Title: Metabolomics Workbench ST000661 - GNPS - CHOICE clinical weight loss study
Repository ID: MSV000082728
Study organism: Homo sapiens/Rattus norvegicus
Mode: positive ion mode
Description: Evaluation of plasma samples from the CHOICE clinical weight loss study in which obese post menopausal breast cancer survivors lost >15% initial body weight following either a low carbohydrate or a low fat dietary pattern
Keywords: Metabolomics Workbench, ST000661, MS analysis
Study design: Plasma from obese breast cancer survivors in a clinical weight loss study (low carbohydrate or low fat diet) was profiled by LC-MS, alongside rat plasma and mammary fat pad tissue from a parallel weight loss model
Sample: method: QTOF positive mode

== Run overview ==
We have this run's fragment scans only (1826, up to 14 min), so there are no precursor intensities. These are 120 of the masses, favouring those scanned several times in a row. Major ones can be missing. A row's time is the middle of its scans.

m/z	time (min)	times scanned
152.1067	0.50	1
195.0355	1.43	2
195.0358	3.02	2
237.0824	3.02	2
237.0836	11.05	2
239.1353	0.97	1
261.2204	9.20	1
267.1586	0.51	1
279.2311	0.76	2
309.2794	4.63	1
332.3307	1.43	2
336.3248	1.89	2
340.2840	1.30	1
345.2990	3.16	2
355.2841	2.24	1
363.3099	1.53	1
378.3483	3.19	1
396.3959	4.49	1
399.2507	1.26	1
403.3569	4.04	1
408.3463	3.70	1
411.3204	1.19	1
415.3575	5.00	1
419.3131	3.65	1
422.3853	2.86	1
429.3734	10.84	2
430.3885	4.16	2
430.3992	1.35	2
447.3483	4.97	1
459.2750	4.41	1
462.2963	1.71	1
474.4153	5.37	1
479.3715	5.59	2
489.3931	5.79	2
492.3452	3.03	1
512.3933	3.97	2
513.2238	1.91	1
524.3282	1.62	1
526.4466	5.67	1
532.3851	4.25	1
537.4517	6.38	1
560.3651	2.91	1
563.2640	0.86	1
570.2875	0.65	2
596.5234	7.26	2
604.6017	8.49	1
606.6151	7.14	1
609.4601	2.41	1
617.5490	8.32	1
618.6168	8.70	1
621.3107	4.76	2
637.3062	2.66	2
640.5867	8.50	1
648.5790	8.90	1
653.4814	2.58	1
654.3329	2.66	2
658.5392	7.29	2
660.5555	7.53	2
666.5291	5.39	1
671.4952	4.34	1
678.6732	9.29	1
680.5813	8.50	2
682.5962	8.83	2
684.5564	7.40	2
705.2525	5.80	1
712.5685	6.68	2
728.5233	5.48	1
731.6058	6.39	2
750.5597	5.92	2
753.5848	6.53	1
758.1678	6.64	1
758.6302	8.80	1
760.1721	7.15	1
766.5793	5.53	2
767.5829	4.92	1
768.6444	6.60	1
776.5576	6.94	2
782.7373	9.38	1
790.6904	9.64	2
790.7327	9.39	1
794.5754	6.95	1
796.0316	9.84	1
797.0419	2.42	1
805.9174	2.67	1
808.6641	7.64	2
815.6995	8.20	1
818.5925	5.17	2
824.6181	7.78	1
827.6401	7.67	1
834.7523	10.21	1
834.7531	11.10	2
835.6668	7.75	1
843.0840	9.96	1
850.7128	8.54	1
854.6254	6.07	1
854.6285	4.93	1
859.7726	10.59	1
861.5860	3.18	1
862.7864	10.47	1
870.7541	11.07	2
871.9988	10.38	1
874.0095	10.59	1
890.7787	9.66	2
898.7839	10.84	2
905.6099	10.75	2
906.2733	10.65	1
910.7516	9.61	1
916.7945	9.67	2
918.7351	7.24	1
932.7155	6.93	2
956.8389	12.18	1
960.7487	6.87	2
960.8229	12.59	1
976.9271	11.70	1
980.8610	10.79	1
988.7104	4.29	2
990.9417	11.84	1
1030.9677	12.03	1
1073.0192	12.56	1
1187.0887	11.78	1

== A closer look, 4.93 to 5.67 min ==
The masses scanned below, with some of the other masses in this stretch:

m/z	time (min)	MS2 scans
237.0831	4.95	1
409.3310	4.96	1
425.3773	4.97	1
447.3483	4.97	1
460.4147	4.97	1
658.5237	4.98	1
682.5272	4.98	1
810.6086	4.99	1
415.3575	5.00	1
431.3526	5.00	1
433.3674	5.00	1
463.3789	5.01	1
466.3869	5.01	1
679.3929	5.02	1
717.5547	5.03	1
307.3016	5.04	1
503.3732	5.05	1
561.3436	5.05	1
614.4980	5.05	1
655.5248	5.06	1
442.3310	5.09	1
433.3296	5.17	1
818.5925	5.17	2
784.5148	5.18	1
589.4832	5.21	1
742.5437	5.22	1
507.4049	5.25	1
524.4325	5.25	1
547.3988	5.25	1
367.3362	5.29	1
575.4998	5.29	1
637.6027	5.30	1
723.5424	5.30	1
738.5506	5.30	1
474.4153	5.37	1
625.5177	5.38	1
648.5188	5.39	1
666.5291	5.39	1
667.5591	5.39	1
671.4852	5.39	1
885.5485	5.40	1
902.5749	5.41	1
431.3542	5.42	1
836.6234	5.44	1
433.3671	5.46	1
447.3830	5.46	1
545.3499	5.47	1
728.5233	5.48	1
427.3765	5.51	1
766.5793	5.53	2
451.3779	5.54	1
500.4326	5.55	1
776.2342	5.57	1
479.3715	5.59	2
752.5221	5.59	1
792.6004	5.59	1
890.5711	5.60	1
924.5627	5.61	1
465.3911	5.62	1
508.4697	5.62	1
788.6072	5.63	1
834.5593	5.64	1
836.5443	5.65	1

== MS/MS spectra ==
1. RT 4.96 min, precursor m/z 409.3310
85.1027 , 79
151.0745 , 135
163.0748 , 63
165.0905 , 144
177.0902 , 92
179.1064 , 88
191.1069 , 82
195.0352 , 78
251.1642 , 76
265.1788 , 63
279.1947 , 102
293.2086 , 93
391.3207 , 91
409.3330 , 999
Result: Tentative composition C25H45O4+. This scan alone may not settle the call.
Peak formulas, by exact mass: m/z 151.0745 C9H11O2+ | m/z 163.0748 C10H11O2+ | m/z 165.0905 C10H13O2+ | m/z 177.0902 C11H13O2+ | m/z 179.1064 C11H15O2+ | m/z 191.1069 C12H15O2+ | m/z 251.1642 C15H23O3+ | m/z 265.1788 C16H25O3+ | m/z 279.1947 C17H27O3+ | m/z 391.3207 C25H43O3+ loss of H2O | m/z 409.3330 C25H45O4+ precursor

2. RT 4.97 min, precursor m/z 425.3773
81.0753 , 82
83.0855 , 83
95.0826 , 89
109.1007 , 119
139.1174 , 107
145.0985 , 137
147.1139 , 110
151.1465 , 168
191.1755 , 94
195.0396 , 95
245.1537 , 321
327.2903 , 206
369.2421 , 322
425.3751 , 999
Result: Tentative composition C30H49O+. This ion alone may not settle the call.

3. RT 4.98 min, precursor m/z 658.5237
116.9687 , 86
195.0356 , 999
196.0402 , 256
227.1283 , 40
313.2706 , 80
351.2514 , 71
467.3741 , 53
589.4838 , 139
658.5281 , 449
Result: Tentative composition C37H72NO8+. This ion alone may not settle the call.

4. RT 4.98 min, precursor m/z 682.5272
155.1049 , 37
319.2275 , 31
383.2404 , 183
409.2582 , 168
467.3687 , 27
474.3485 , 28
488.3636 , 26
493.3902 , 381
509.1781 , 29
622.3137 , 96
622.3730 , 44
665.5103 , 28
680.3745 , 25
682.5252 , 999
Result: Tentative composition C39H72NO8+.
Peak formulas, by exact mass: m/z 319.2275 C20H31O3+ | m/z 409.2582 C23H37O6+ | m/z 493.3902 C30H53O5+ | m/z 682.5252 C39H72NO8+ precursor

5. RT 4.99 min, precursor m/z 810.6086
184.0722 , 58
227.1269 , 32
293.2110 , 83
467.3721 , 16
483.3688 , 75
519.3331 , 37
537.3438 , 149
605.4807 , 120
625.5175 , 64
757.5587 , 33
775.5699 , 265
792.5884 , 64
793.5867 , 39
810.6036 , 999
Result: Neutral losses: NH3 to 793.5867, H2O + NH3 to 775.5699. No formula scored well. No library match.

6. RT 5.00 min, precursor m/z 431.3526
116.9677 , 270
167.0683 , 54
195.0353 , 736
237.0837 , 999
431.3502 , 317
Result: Tentative composition C28H47O3+. Possibly formed in the source. Some main peaks are unassigned, so the spectrum may be mixed.

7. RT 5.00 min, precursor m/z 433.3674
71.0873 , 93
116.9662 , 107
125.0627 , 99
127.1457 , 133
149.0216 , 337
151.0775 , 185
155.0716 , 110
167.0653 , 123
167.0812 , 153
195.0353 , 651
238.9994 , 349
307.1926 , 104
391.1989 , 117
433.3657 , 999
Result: Tentative composition C28H49O3+. This scan alone may not settle the call. Some main peaks are unassigned, so the spectrum may be mixed.

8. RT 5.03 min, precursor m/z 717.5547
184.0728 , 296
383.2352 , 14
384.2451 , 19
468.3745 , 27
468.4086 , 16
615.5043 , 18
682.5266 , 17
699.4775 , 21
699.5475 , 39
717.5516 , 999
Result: Ion C39H78N2O7P+, likely [M+H]+ of C39H77N2O7P; structure open. This scan alone may not settle the call.
Peak formulas, by exact mass: m/z 184.0728 C5H15NO4P+ | m/z 699.5475 C39H76N2O6P+ loss of H2O | m/z 717.5516 C39H78N2O7P+ precursor

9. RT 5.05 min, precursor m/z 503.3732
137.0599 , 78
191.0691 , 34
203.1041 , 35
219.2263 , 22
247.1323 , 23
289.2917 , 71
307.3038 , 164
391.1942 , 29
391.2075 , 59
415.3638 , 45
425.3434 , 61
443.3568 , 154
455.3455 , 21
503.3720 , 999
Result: Tentative composition C29H52NaO5+. This ion alone may not settle the call.

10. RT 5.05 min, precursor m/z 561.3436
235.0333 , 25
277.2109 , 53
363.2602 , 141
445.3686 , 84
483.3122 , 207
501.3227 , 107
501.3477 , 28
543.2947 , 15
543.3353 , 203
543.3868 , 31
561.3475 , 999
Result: Neutral losses: H2O to 543.3353, C2H4O2 to 501.3227. No formula scored well. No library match.

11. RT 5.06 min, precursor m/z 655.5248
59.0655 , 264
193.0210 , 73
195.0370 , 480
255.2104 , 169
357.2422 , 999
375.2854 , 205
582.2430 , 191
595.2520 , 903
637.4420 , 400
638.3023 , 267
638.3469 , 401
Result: Tentative composition C37H71N2O7+. This ion alone may not settle the call.

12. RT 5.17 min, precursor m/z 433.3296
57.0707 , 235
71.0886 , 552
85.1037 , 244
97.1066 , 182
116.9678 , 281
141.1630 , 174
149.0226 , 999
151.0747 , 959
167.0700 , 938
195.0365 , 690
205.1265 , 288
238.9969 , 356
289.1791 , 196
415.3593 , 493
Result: Tentative composition C27H45O4+. This scan alone may not settle the call.

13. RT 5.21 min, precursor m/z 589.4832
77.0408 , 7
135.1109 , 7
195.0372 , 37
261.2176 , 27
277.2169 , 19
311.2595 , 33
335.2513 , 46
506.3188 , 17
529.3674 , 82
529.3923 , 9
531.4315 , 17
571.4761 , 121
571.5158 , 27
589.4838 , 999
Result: Tentative composition C37H65O5+.

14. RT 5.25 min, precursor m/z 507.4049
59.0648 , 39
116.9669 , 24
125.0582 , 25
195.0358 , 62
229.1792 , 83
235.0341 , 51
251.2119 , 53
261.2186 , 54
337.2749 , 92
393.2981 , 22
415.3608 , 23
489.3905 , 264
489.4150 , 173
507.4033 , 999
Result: Tentative composition C31H55O5+.

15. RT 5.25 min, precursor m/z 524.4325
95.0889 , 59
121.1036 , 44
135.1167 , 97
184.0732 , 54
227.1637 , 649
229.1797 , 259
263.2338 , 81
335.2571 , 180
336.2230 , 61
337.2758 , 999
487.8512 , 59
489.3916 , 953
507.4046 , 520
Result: diacylglycerol; DG 10:1_18:2; C31H54O5; [M+NH4]+.
Peak formulas, by exact mass: m/z 135.1167 C10H15+ | m/z 227.1637 C13H23O3+ | m/z 229.1797 C13H25O3+ | m/z 335.2571 C21H35O3+ | m/z 337.2758 C21H37O3+ | m/z 489.3916 C31H53O4+ loss of H2O + NH3 | m/z 507.4046 C31H55O5+ loss of NH3

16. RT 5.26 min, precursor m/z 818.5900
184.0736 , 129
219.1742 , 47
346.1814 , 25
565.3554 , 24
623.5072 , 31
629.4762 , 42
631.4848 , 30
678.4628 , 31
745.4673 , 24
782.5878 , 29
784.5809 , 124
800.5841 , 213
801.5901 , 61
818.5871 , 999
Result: A weak lead: PC 36:2;O2, C44H84NO10P, [M+H]+. This scan alone may not settle the call.
Peak formulas, by exact mass: m/z 184.0736 C5H15NO4P+ | m/z 219.1742 C15H23O+ | m/z 346.1814 C23H24NO2+ | m/z 629.4762 C32H70O9P+ | m/z 800.5841 C44H83NO9P+ loss of H2O | m/z 818.5871 C44H85NO10P+ precursor

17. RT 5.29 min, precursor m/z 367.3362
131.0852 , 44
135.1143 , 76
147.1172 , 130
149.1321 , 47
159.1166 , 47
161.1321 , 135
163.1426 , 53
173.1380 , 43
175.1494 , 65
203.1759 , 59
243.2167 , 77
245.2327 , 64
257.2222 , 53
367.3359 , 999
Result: Tentative composition C27H43+.

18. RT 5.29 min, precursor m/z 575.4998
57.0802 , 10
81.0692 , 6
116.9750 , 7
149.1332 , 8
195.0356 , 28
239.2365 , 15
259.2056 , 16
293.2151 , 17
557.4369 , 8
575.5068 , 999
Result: Fragments with one fitting formula: 149.1332 C11H17+, 81.0692 C6H9+. No formula scored well. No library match.

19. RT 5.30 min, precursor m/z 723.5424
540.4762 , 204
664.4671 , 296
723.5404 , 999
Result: A weak lead: SM 34:2;O2, C39H77N2O6P, [M+Na]+.
Peak formulas, by exact mass: m/z 664.4671 C36H68NNaO6P+ loss of C3H9N | m/z 723.5404 C39H77N2NaO6P+ precursor

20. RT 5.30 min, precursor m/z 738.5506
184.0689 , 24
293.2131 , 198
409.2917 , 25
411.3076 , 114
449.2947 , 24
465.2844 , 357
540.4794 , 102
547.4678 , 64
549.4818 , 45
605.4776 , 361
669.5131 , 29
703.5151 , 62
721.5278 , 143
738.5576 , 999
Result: Neutral losses: NH3 to 721.5278, H2O + NH3 to 703.5151. No formula scored well. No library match.

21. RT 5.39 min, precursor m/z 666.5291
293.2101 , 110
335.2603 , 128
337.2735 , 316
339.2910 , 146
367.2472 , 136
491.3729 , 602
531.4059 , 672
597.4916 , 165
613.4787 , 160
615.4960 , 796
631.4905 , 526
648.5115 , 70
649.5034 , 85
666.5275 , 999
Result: Neutral losses: NH3 to 649.5034, H2O + NH3 to 631.4905. No formula scored well. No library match.

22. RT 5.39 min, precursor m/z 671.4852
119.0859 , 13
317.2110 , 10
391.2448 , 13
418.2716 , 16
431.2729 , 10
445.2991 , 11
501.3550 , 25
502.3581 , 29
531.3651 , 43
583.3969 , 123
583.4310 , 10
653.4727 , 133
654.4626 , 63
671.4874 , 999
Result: Tentative composition C39H68NaO7+.
Peak formulas, by exact mass: m/z 119.0859 C9H11+ | m/z 317.2110 C20H29O3+ | m/z 391.2448 C21H36NaO5+ | m/z 583.3969 C34H56NaO6+ loss of C5H12O | m/z 583.4310 C35H60NaO5+ loss of C4H8O2 | m/z 653.4727 C39H66NaO6+ loss of H2O | m/z 671.4874 C39H68NaO7+ precursor

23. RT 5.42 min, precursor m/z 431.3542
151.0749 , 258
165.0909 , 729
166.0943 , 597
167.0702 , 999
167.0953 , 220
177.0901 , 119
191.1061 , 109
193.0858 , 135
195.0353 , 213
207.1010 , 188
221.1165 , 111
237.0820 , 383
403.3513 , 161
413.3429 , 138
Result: Tentative composition C28H47O3+. This scan alone may not settle the call.
Peak formulas, by exact mass: m/z 151.0749 C9H11O2+ | m/z 165.0909 C10H13O2+ | m/z 167.0702 C9H11O3+ | m/z 177.0901 C11H13O2+ | m/z 191.1061 C12H15O2+ | m/z 193.0858 C11H13O3+ | m/z 207.1010 C12H15O3+ | m/z 221.1165 C13H17O3+ | m/z 413.3429 C28H45O2+ loss of H2O
Chance of each structure for C28H46O3 [M+H]+: CC(=CCC1=C(O)C(C)=C(C)C(=O)C1=O)CCCC(C)CCCC(C)CCCC(C)C: 0.14 | CC1=C(C)C2=C(CCC(C)(CCCC(C)CCCC(C)CCCC(C)C)O2)C(=O)C1=O: 0.10 | none of these: 0.76

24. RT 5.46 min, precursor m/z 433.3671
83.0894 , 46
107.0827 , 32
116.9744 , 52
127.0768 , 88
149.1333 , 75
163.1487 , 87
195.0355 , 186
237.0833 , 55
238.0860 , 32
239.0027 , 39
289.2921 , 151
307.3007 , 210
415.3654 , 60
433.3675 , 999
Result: Tentative composition C28H49O3+.

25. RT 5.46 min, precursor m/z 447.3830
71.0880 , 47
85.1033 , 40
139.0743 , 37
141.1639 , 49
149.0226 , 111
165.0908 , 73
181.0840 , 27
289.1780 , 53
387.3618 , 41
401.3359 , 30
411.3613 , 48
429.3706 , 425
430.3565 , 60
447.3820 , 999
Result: Tentative composition C29H51O3+. This ion alone may not settle the call.
Peak formulas, by exact mass: m/z 141.1639 C10H21+ | m/z 165.0908 C10H13O2+ | m/z 387.3618 C27H47O+ loss of C2H4O2 | m/z 411.3613 C29H47O+ loss of 2 H2O | m/z 429.3706 C29H49O2+ loss of H2O | m/z 447.3820 C29H51O3+ precursor

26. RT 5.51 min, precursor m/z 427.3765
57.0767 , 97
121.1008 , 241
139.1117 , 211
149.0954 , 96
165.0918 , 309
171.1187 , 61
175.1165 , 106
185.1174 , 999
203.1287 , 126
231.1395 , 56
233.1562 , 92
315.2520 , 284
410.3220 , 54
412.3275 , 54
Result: Ion C26H51O4+, likely [M+H]+ of C26H50O4; structure open. Likely class: Fatty Acyls.
Peak formulas, by exact mass: m/z 121.1008 C9H13+ | m/z 139.1117 C9H15O+ | m/z 149.0954 C10H13O+ | m/z 165.0918 C10H13O2+ | m/z 185.1174 C10H17O3+ | m/z 203.1287 C10H19O4+ | m/z 315.2520 C18H35O4+
Chance of each structure for C26H50O4 [M+H]+: bis (2ethylhexyl) sebacate, CCCCC(CC)COC(=O)CCCCCCCCC(=O)OCC(CC)CCCC: 0.07 | Dioctyl sebacate, CCCCCCCCOC(=O)CCCCCCCCC(=O)OCCCCCCCC: 0.06 | none of these: 0.87

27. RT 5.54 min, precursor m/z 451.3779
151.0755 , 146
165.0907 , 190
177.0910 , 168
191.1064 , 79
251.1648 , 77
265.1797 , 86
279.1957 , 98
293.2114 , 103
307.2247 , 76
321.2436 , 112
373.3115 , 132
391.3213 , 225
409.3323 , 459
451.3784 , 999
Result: Neutral losses: C3H6 to 409.3323. Formula candidates: C28H51O4+, score 0.79. Assuming C28H51O4+: fragments: 409.3323 C25H45O4+, 391.3213 C25H43O3+, 373.3115 C25H41O2+, 321.2436 C20H33O3+, 293.2114 C18H29O3+, 279.1957 C17H27O3+, 265.1797 C16H25O3+, 251.1648 C15H23O3+, 191.1064 C12H15O2+, 177.0910 C11H13O2+, 165.0907 C10H13O2+, 151.0755 C9H11O2+. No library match.

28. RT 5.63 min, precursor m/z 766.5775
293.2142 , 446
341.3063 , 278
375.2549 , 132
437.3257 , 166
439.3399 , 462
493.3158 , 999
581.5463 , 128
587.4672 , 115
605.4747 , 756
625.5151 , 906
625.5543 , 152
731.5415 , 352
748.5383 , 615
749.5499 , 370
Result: Neutral losses: NH3 to 749.5499, H2O + NH3 to 731.5415. No formula scored well. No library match.

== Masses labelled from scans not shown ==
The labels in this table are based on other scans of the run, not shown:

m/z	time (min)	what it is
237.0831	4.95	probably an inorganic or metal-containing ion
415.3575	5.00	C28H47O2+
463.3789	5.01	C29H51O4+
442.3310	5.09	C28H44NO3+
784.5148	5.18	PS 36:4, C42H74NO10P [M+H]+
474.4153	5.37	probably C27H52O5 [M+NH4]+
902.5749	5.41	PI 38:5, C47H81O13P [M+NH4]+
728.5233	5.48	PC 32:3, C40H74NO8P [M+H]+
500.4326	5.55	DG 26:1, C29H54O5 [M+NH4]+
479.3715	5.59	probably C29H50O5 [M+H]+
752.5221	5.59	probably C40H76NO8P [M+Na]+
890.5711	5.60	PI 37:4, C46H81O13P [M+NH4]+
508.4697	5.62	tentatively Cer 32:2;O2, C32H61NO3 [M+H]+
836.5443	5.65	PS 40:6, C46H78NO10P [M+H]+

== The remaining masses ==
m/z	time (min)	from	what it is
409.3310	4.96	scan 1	tentatively C25H45O4+
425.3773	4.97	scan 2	tentatively C30H49O+
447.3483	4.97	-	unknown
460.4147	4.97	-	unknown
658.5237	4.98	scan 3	tentatively C37H72NO8+
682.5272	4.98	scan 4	tentatively C39H72NO8+
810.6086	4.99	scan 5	unknown
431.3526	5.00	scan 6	tentatively C28H47O3+ (the spectrum may be mixed)
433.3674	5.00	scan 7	tentatively C28H49O3+ (the spectrum may be mixed)
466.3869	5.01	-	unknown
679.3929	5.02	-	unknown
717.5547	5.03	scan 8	probably C39H77N2O7P [M+H]+
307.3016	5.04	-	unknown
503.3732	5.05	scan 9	tentatively C29H52NaO5+
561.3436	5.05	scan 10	unknown
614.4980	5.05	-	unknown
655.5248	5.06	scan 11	tentatively C37H71N2O7+
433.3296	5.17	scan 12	tentatively C27H45O4+
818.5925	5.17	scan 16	tentatively PC 36:2;O2, C44H84NO10P [M+H]+
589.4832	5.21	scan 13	tentatively C37H65O5+
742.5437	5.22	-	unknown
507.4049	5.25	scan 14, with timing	probably [M+H]+ of the molecule that gives 524.4325 (DG 10:1_18:2)
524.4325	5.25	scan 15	DG 10:1_18:2, C31H54O5 [M+NH4]+
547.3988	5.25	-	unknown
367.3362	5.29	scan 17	tentatively C27H43+
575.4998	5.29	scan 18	unknown
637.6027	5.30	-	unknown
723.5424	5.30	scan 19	tentatively SM 34:2;O2, C39H77N2O6P [M+Na]+
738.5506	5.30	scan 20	unknown
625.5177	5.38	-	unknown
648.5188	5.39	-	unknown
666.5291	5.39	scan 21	unknown
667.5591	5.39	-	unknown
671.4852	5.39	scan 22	tentatively C39H68NaO7+
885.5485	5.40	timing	probably [M+H]+ of the molecule that gives 902.5749 (PI 38:5)
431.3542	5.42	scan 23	tentatively C28H47O3+
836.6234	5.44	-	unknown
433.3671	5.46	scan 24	tentatively C28H49O3+
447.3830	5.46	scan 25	tentatively C29H51O3+
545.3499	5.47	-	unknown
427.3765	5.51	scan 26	probably C26H50O4 [M+H]+
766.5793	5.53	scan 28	unknown
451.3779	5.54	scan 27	unknown
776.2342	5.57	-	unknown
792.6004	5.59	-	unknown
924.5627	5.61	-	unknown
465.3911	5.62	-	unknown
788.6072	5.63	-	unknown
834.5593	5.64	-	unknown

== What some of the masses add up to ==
- At 5.25 min, 2 masses probably come from one molecule, DG 10:1_18:2 (C31H54O5): 524.4325 [M+NH4]+ and 507.4049 [M+H]+.
- At 5.41 min, 2 masses probably come from one molecule, PI 38:5 (C47H81O13P): 902.5749 [M+NH4]+ and 885.5485 [M+H]+.